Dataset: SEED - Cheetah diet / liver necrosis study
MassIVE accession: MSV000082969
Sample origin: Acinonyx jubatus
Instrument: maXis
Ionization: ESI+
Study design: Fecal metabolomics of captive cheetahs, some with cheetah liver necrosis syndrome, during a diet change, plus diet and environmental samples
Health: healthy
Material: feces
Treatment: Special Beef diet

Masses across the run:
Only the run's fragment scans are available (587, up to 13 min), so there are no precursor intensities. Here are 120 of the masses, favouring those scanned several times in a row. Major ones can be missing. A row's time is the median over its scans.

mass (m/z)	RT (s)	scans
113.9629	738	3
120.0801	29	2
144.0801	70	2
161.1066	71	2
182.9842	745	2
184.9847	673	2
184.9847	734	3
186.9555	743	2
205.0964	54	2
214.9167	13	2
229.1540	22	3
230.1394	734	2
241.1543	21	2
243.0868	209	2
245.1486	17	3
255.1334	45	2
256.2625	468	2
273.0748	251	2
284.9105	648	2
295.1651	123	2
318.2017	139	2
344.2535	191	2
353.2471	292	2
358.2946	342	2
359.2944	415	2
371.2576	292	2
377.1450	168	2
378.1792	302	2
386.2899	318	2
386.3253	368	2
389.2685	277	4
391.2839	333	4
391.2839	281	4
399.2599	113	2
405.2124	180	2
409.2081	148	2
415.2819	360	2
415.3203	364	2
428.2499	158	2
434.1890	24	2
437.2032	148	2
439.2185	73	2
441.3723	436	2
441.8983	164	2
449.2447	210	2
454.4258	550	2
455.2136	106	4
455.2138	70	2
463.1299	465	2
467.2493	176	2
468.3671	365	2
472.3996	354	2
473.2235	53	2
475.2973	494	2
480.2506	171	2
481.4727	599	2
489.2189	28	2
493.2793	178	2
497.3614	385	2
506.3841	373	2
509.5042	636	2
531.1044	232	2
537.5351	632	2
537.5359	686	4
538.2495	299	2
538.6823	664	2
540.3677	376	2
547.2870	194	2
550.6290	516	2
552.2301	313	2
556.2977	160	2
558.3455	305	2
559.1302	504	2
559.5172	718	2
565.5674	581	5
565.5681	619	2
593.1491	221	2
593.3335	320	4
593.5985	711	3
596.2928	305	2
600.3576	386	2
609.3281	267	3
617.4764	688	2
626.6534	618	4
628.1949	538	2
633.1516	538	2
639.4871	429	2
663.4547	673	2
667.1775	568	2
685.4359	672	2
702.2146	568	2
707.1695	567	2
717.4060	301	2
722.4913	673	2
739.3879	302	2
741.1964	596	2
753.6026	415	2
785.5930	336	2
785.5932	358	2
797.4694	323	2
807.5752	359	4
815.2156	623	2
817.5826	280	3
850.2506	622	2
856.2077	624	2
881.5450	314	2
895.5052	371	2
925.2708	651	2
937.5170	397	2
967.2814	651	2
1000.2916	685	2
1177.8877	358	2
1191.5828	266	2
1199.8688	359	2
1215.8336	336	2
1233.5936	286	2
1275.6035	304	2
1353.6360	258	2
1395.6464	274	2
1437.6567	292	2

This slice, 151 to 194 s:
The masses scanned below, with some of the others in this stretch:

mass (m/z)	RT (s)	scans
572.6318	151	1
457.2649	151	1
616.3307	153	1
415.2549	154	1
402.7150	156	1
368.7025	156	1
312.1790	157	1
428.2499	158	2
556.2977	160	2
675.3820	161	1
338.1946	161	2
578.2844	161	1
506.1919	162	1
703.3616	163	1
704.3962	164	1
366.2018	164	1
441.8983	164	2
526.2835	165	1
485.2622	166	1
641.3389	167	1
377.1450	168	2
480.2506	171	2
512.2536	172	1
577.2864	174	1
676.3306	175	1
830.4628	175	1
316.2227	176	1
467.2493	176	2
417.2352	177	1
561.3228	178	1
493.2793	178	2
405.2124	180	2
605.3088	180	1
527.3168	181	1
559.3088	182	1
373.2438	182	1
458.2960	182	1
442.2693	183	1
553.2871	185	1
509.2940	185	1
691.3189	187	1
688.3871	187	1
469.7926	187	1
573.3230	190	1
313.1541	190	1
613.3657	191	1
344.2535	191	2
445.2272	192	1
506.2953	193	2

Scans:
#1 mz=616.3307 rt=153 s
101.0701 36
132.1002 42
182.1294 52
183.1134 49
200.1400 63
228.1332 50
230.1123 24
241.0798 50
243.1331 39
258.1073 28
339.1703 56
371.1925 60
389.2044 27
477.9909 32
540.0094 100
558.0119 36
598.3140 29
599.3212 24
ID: Likely formula C26H45N7O10 ([M+H]+, ion C26H46N7O10+). This scan alone may not settle the call.
Structure candidates for C26H45N7O10 [M+H]+, most likely first:
- CC(C)CC(NC(=O)C(CCC(=O)O)NC(=O)C(CCC(N)=O)NC(=O)C(NC(=O)C(N)CCC(N)=O)C(C)C)C(=O)O (in silico): 12%
- CCC(C)C(NC(=O)C(CCC(=O)O)NC(=O)C(CCC(N)=O)NC(=O)C(NC(=O)C(N)CCC(N)=O)C(C)C)C(=O)O (in silico): 3%
- something else: 85%
Assigned peaks:
- 101.0701 C4H9N2O+
- 228.1332 C10H18N3O3+
- 241.0798 C10H13N2O5+
- 371.1925 C16H27N4O6+
- 389.2044 C21H29N2O5+
- 598.3140 C26H44N7O9+
- 599.3212 C26H45N7O9+•

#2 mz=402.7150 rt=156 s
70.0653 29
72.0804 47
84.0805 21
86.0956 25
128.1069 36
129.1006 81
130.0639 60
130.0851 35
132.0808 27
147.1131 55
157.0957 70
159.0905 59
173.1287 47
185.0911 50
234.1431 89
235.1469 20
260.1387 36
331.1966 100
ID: Small ions: 159.0905 C10H11N2+, 132.0808 C9H10N+, 128.1069 C7H14NO+, 86.0956 C5H12N+, 84.0805 C5H10N+, 72.0804 C4H10N+, 70.0653 C4H8N+.

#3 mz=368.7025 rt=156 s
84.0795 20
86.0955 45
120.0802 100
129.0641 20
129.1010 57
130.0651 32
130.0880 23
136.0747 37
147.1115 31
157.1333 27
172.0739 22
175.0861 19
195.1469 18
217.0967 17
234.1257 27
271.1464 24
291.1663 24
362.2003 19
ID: Small ions: 157.1333 C8H17N2O+, 147.1115 C6H15N2O2+, 130.0651 C9H8N+, 120.0802 C8H10N+, 86.0955 C5H12N+, 84.0795 C5H10N+.

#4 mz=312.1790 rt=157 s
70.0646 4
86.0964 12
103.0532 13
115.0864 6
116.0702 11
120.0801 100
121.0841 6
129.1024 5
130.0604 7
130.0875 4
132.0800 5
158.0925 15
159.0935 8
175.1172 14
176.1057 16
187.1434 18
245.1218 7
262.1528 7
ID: Small ions: 129.1024 C6H13N2O+, 120.0801 C8H10N+, 116.0702 C5H10NO2+, 115.0864 C5H11N2O+, 103.0532 C8H7+, 86.0964 C5H12N+.

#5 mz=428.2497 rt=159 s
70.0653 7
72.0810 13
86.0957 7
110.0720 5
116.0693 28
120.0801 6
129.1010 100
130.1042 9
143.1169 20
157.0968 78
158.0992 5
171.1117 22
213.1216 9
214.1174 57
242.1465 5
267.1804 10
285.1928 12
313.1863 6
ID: [M+H]+ of C19H33N5O6; a weak lead is CC(C)C(NC(=O)CN)C(=O)NCC(=O)NC(C(=O)N1CCCC1C(=O)O)C(C)C or something close to it. Likely class: Polypeptides.
Assigned peaks:
- 70.0653 C4H8N+
- 72.0810 C4H10N+
- 86.0957 C5H12N+
- 116.0693 C5H10NO2+
- 120.0801 C8H10N+
- 129.1010 C6H13N2O+
- 143.1169 C7H15N2O+
- 157.0968 C7H13N2O2+
- 171.1117 C8H15N2O2+
- 213.1216 C10H17N2O3+
- 214.1174 C9H16N3O3+
- 242.1465 C6H20N5O5+
- 313.1863 C14H25N4O4+

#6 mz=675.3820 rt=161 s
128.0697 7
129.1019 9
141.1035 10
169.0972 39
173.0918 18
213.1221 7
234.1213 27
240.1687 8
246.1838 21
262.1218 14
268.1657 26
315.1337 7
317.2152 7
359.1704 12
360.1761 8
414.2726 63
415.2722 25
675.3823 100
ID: Likely formula C32H50N8O8 ([M+H]+, ion C32H51N8O8+).
Structure candidates for C32H50N8O8 [M+H]+, most likely first:
- CC(NC(=O)C1CCCN1C(=O)C(Cc1ccccc1)NC(=O)C(N)CC(N)=O)C(=O)NC(C(=O)NC(CCCCN)C(=O)O)C(C)C (in silico): 22%
- something else: 78%
Assigned peaks:
- 128.0697 C6H10NO2+
- 129.1019 C6H13N2O+
- 169.0972 C8H13N2O2+
- 173.0918 C7H13N2O3+
- 213.1221 C10H17N2O3+
- 240.1687 C12H22N3O2+
- 246.1838 C16H24NO+
- 262.1218 C18H16NO+
- 414.2726 C24H36N3O3+
- 675.3823 C32H51N8O8+ precursor

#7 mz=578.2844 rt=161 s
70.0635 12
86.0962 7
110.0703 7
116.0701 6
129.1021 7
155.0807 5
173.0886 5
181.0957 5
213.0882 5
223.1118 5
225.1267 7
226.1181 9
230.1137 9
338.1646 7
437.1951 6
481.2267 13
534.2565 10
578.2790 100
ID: Small ions: 116.0701 C5H10NO2+, 86.0962 C5H12N+, 70.0635 C4H8N+.

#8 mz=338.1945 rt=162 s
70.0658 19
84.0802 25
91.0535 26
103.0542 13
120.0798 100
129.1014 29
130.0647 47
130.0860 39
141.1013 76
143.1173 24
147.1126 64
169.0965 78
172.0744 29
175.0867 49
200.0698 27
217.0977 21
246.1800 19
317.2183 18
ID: Small ions: 130.0647 C9H8N+, 120.0798 C8H10N+, 103.0542 C8H7+, 91.0535 C7H7+, 84.0802 C5H10N+, 70.0658 C4H8N+.

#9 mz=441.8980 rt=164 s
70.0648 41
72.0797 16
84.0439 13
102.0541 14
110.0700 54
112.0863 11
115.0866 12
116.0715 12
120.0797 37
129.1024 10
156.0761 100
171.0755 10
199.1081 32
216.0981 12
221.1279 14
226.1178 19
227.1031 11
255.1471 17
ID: Small ions: 129.1024 C6H13N2O+, 120.0797 C8H10N+, 115.0866 C5H11N2O+, 102.0541 C4H8NO2+, 84.0439 C4H6NO+, 72.0797 C4H10N+, 70.0648 C4H8N+.

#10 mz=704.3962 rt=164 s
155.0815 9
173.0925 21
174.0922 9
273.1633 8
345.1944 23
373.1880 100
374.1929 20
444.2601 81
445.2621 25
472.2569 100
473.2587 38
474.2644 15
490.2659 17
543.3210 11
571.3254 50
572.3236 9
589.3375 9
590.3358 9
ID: Unknown.

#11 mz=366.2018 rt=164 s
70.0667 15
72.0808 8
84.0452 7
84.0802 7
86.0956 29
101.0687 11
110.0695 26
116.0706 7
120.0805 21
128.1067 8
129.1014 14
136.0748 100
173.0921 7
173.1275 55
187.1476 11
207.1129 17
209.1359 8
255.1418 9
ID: Likely formula C18H27N3O5 ([M+H]+, ion C18H28N3O5+).
Structure candidates for C18H27N3O5 [M+H]+, most likely first:
- Ala-Tyr-Leu, CC(C)CC(NC(=O)C(Cc1ccc(O)cc1)NC(=O)C(C)N)C(=O)O: 5%
- Ala-Tyr-Ile, CCC(C)C(NC(=O)C(Cc1ccc(O)cc1)NC(=O)C(C)N)C(=O)O: 4%
- Tyr-Ala-Leu, CC(C)CC(NC(=O)C(C)NC(=O)C(N)Cc1ccc(O)cc1)C(=O)O: 4%
- something else: 87%
Assigned peaks:
- 72.0808 C4H10N+
- 84.0452 C4H6NO+
- 84.0802 C5H10N+
- 86.0956 C5H12N+
- 110.0695 C5H8N3+
- 116.0706 C5H10NO2+
- 120.0805 C8H10N+
- 128.1067 C7H14NO+
- 129.1014 C6H13N2O+
- 136.0748 C8H10NO+
- 173.0921 C7H13N2O3+
- 173.1275 C8H17N2O2+
- 187.1476 C14H19+
- 207.1129 C11H15N2O2+

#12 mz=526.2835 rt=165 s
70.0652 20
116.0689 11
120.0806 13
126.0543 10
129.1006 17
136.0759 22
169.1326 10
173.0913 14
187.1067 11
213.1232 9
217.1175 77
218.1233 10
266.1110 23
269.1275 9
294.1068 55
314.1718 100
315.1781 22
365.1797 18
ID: Tentative composition C24H40N5O8+. Another ion of the same compound would help confirm this.
Assigned peaks:
- 70.0652 C4H8N+
- 120.0806 C8H10N+
- 126.0543 C6H8NO2+
- 129.1006 C6H13N2O+
- 136.0759 C8H10NO+
- 169.1326 C9H17N2O+
- 173.0913 C7H13N2O3+
- 187.1067 C8H15N2O3+
- 213.1232 C10H17N2O3+
- 217.1175 C9H17N2O4+
- 266.1110 C12H16N3O4+
- 269.1275 C16H17N2O2+
- 294.1068 C13H16N3O5+
- 365.1797 C17H25N4O5+

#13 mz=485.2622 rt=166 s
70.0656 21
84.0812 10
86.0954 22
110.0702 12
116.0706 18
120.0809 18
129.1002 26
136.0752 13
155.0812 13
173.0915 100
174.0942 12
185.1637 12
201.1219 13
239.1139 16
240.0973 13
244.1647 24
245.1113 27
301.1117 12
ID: Small ions: 120.0809 C8H10N+, 116.0706 C5H10NO2+, 86.0954 C5H12N+, 84.0812 C5H10N+, 70.0656 C4H8N+.

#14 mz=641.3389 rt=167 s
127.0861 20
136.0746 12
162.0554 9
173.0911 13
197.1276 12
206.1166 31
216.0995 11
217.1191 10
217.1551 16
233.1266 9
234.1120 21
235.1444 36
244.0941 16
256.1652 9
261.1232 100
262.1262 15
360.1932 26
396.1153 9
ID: No annotation.

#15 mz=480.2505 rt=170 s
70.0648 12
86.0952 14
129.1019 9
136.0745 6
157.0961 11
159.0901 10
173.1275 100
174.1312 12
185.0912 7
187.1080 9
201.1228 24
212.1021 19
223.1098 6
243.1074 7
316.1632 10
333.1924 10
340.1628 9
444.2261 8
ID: Small ions: 86.0952 C5H12N+, 70.0648 C4H8N+.

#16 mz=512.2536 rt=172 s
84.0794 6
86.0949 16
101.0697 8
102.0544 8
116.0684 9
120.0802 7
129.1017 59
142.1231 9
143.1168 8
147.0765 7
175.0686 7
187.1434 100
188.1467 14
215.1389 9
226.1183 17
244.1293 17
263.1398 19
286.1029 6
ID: Small ions: 142.1231 C8H16NO+, 120.0802 C8H10N+, 102.0544 C4H8NO2+, 101.0697 C4H9N2O+, 86.0949 C5H12N+, 84.0794 C5H10N+.

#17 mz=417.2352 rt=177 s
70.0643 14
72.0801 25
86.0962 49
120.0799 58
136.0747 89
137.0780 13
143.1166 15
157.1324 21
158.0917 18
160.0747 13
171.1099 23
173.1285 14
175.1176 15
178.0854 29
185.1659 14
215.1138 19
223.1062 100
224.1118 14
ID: Small ions: 120.0799 C8H10N+, 86.0962 C5H12N+, 72.0801 C4H10N+, 70.0643 C4H8N+.

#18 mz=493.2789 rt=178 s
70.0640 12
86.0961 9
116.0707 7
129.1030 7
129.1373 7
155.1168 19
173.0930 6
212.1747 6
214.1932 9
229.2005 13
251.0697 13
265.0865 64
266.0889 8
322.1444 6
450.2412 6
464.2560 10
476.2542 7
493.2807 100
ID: Likely formula C28H36N4O4 ([M+H]+, ion C28H37N4O4+).
Structure candidates for C28H36N4O4 [M+H]+, most likely first:
- O=C1C2c3cc(ccc3OC2c2ccc(O)cc2)C2CC(O)=NCCCN1CCCCNCCCN2: 27%
- O=C1CC2NCCCNCCCCN(CCCN1)C(=O)C=Cc1ccc(O)c(c1)Oc1ccc2cc1: 15%
- O=C1CC2NCCCNCCCCN(CCCN1)C(=O)C1c3c(cccc32)OC1c1ccc(O)cc1: 14%
- something else: 44%
Assigned peaks:
- 70.0640 C4H8N+
- 86.0961 C5H12N+
- 116.0707 C5H10NO2+
- 129.1373 C7H17N2+
- 155.1168 C8H15N2O+
- 212.1747 C11H22N3O+
- 229.2005 C11H25N4O+
- 251.0697 C16H11O3+
- 322.1444 C20H20NO3+
- 476.2542 C28H34N3O4+
- 493.2807 C28H37N4O4+ precursor

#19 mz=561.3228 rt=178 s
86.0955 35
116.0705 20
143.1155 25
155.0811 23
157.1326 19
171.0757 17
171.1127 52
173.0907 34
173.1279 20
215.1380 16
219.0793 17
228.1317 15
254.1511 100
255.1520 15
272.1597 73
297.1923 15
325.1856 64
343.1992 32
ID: Tentative composition C24H45N6O9+.
Assigned peaks:
- 86.0955 C5H12N+
- 116.0705 C5H10NO2+
- 155.0811 C7H11N2O2+
- 157.1326 C8H17N2O+
- 171.0757 C7H11N2O3+
- 171.1127 C8H15N2O2+
- 173.0907 C7H13N2O3+
- 173.1279 C8H17N2O2+
- 215.1380 C10H19N2O3+
- 219.0793 C16H11O+
- 272.1597 C12H22N3O4+
- 343.1992 C17H29NO6+•

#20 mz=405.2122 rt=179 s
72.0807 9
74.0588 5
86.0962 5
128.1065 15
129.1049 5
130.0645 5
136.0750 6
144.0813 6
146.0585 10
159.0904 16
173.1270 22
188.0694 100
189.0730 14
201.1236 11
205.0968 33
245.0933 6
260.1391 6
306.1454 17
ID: [M+H]+ of C20H28N4O5; probably CC(C)C(N)C(=O)NC(C(=O)NC(Cc1c[nH]c2ccccc12)C(=O)O)C(C)O or a near isomer.
Assigned peaks:
- 72.0807 C4H10N+
- 74.0588 C3H8NO+
- 86.0962 C5H12N+
- 128.1065 C7H14NO+
- 130.0645 C9H8N+
- 136.0750 C8H10NO+
- 146.0585 C9H8NO+
- 159.0904 C10H11N2+
- 173.1270 C8H17N2O2+
- 188.0694 C11H10NO2+
- 201.1236 C9H17N2O3+
- 205.0968 C11H13N2O2+
- 245.0933 C18H13O+
- 260.1391 C14H18N3O2+

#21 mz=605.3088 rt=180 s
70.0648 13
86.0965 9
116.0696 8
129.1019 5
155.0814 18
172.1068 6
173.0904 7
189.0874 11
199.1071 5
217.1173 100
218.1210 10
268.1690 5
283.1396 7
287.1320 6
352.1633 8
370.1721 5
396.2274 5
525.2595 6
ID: Small ions: 116.0696 C5H10NO2+, 86.0965 C5H12N+, 70.0648 C4H8N+.

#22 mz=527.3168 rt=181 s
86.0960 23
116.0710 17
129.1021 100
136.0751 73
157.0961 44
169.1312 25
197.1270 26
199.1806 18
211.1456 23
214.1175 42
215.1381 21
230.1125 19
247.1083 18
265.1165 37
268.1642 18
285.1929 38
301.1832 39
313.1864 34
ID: Likely formula C24H42N6O7 ([M+H]+, ion C24H43N6O7+). This scan alone may not settle the call.
Assigned peaks:
- 86.0960 C5H12N+
- 116.0710 C5H10NO2+
- 129.1021 C6H13N2O+
- 136.0751 C8H10NO+
- 157.0961 C7H13N2O2+
- 197.1270 C10H17N2O2+
- 199.1806 C11H23N2O+
- 211.1456 C16H19+
- 214.1175 C9H16N3O3+
- 215.1381 C10H19N2O3+
- 230.1125 C9H16N3O4+
- 268.1642 C13H22N3O3+
- 313.1864 C14H25N4O4+

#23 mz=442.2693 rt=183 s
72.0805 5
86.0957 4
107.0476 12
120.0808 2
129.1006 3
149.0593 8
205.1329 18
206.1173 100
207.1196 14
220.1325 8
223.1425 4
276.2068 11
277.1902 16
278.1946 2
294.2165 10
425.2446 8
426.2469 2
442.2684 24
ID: Likely formula C25H35N3O4 ([M+H]+, ion C25H36N3O4+).
Structure candidates for C25H35N3O4 [M+H]+, most likely first:
- NCCCCN(CCCNC(=O)CCc1ccc(O)cc1)C(=O)CCc1ccc(O)cc1 (in silico): 11%
- O=C(CCc1ccc(O)cc1)NCCCCNCCCNC(=O)CCc1ccc(O)cc1 (in silico): 5%
- something else: 84%
Assigned peaks:
- 72.0805 C4H10N+
- 149.0593 C9H9O2+
- 205.1329 C12H17N2O+
- 206.1173 C12H16NO2+
- 220.1325 C13H18NO2+
- 277.1902 C16H25N2O2+
- 294.2165 C16H28N3O2+
- 442.2684 C25H36N3O4+ precursor

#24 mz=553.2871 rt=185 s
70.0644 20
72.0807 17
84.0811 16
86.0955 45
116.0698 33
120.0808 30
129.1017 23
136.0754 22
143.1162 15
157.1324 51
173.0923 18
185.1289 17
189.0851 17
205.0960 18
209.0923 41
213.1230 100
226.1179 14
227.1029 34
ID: Small ions: 120.0808 C8H10N+, 116.0698 C5H10NO2+, 86.0955 C5H12N+, 84.0811 C5H10N+, 72.0807 C4H10N+, 70.0644 C4H8N+.

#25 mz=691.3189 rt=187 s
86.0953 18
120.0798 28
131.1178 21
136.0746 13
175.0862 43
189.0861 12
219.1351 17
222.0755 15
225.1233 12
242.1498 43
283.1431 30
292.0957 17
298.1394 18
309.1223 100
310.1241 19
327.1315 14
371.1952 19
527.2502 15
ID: Tentative composition C33H47N4O12+. This scan alone may not settle the call.
Assigned peaks:
- 86.0953 C5H12N+
- 120.0798 C8H10N+
- 131.1178 C6H15N2O+
- 136.0746 C8H10NO+
- 175.0862 C10H11N2O+
- 189.0861 C7H13N2O4+
- 222.0755 C11H12NO4+
- 225.1233 C11H17N2O3+
- 283.1431 C17H19N2O2+
- 309.1223 C18H17N2O3+
- 327.1315 C18H19N2O4+
- 371.1952 C21H27N2O4+

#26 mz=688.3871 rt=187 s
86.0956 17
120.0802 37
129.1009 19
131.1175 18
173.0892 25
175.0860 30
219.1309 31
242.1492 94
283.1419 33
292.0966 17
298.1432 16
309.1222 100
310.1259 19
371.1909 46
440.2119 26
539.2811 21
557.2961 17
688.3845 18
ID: Tentative composition C30H54N7O11+.
Assigned peaks:
- 86.0956 C5H12N+
- 120.0802 C8H10N+
- 129.1009 C6H13N2O+
- 131.1175 C6H15N2O+
- 175.0860 C10H11N2O+
- 242.1492 C11H20N3O3+
- 283.1419 C17H19N2O2+
- 309.1222 C18H17N2O3+
- 688.3845 C30H54N7O11+ precursor

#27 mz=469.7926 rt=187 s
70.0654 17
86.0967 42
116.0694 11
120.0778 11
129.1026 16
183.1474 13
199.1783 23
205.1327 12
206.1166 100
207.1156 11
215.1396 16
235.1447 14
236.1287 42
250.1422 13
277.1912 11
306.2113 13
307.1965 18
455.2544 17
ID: Small ions: 129.1026 C6H13N2O+, 116.0694 C5H10NO2+, 86.0967 C5H12N+, 70.0654 C4H8N+.

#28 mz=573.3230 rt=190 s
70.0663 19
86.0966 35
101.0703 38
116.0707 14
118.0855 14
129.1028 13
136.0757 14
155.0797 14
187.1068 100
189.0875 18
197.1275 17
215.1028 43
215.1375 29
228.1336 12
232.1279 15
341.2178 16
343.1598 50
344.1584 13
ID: Likely formula C25H44N6O9 ([M+H]+, ion C25H45N6O9+).
Structure candidates for C25H44N6O9 [M+H]+, most likely first:
- CC(C)CC(NC(=O)C(CCC(N)=O)NC(=O)C(NC(=O)C(N)CC(=O)O)C(C)C)C(=O)NC(C(=O)O)C(C)C (in silico): 7%
- CCC(C)C(NC(=O)C(CCC(N)=O)NC(=O)C(NC(=O)C(N)CC(=O)O)C(C)C)C(=O)NC(C(=O)O)C(C)C (in silico): 4%
- something else: 89%
Assigned peaks:
- 86.0966 C5H12N+
- 101.0703 C4H9N2O+
- 116.0707 C5H10NO2+
- 118.0855 C5H12NO2+
- 129.1028 C6H13N2O+
- 136.0757 C8H10NO+
- 155.0797 C7H11N2O2+
- 187.1068 C8H15N2O3+
- 189.0875 C8H9N6+
- 197.1275 C10H17N2O2+
- 215.1375 C10H19N2O3+
- 228.1336 C10H18N3O3+
- 232.1279 C9H18N3O4+
- 343.1598 C14H23N4O6+
- 344.1584 C15H24N2O7+•

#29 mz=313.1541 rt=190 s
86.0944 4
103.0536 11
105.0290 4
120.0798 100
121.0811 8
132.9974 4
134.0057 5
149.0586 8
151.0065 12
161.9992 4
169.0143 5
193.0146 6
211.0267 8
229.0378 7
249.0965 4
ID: [M+H]+ of C18H20N2O3; probably Phe-Phe, NC(Cc1ccccc1)C(=O)NC(Cc1ccccc1)C(=O)O or a near isomer. Likely class: Carboxylic acids and derivatives.
Assigned peaks:
- 103.0536 C8H7+
- 105.0290 C2H5N2O3+
- 120.0798 C8H10N+
- 149.0586 C9H9O2+

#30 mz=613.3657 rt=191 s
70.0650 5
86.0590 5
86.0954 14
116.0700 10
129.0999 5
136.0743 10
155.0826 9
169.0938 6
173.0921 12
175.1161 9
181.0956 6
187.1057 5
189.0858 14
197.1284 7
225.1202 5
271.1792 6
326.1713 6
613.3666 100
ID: Likely formula C27H48N8O8 ([M+H]+, ion C27H49N8O8+). Likely class: Polypeptides. This scan alone may not settle the call.
Assigned peaks:
- 70.0650 C4H8N+
- 86.0590 C4H8NO+
- 86.0954 C5H12N+
- 116.0700 C5H10NO2+
- 136.0743 C8H10NO+
- 173.0921 C7H13N2O3+
- 181.0956 C9H13N2O2+
- 187.1057 C8H15N2O3+
- 197.1284 C10H17N2O2+
- 271.1792 C17H23N2O+
- 613.3666 C27H49N8O8+ precursor

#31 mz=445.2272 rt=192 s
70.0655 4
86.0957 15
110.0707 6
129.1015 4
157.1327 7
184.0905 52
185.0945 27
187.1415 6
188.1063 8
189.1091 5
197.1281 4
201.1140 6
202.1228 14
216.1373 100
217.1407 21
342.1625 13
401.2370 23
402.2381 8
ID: Mass differences fit CO2 to 401.2370. Small ions: 86.0957 C5H12N+.

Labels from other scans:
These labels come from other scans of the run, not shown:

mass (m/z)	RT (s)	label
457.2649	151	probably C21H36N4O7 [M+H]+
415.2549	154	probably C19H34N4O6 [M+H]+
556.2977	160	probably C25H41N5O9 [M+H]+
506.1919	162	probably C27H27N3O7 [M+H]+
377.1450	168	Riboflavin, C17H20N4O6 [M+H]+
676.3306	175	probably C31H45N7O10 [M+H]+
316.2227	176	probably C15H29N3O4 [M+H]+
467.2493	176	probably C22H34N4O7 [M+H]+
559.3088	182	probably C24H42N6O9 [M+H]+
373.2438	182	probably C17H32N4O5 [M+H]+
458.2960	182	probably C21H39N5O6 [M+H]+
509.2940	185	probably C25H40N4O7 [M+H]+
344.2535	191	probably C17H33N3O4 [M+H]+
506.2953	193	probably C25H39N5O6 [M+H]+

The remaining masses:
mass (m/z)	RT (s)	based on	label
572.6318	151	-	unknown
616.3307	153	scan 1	probably C26H45N7O10 [M+H]+
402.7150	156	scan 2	unknown
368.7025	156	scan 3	unknown
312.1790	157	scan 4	unknown
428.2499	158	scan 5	tentatively CC(C)C(NC(=O)CN)C(=O)NCC(=O)NC(C(=O)N1CCCC1C(=O)O)C(C)C or an isomer, C19H33N5O6 [M+H]+
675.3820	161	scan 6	probably C32H50N8O8 [M+H]+
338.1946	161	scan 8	unknown
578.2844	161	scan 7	unknown
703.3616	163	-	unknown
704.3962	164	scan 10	unknown
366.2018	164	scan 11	probably C18H27N3O5 [M+H]+
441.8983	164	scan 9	unknown
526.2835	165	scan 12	tentatively C24H40N5O8+
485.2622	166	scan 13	unknown
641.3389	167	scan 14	unknown
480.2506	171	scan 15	unknown
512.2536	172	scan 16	unknown
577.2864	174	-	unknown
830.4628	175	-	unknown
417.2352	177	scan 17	unknown
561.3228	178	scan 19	tentatively C24H45N6O9+
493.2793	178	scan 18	probably C28H36N4O4 [M+H]+
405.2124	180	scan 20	likely CC(C)C(N)C(=O)NC(C(=O)NC(Cc1c[nH]c2ccccc12)C(=O)O)C(C)O or an isomer, C20H28N4O5 [M+H]+
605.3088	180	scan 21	unknown
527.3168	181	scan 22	probably C24H42N6O7 [M+H]+
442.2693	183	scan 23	probably C25H35N3O4 [M+H]+
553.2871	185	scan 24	unknown
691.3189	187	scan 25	tentatively C33H47N4O12+
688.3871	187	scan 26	tentatively C30H54N7O11+
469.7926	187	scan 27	unknown
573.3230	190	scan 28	probably C25H44N6O9 [M+H]+
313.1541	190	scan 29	likely Phe-Phe or an isomer, C18H20N2O3 [M+H]+
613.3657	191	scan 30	probably C27H48N8O8 [M+H]+
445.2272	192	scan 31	unknown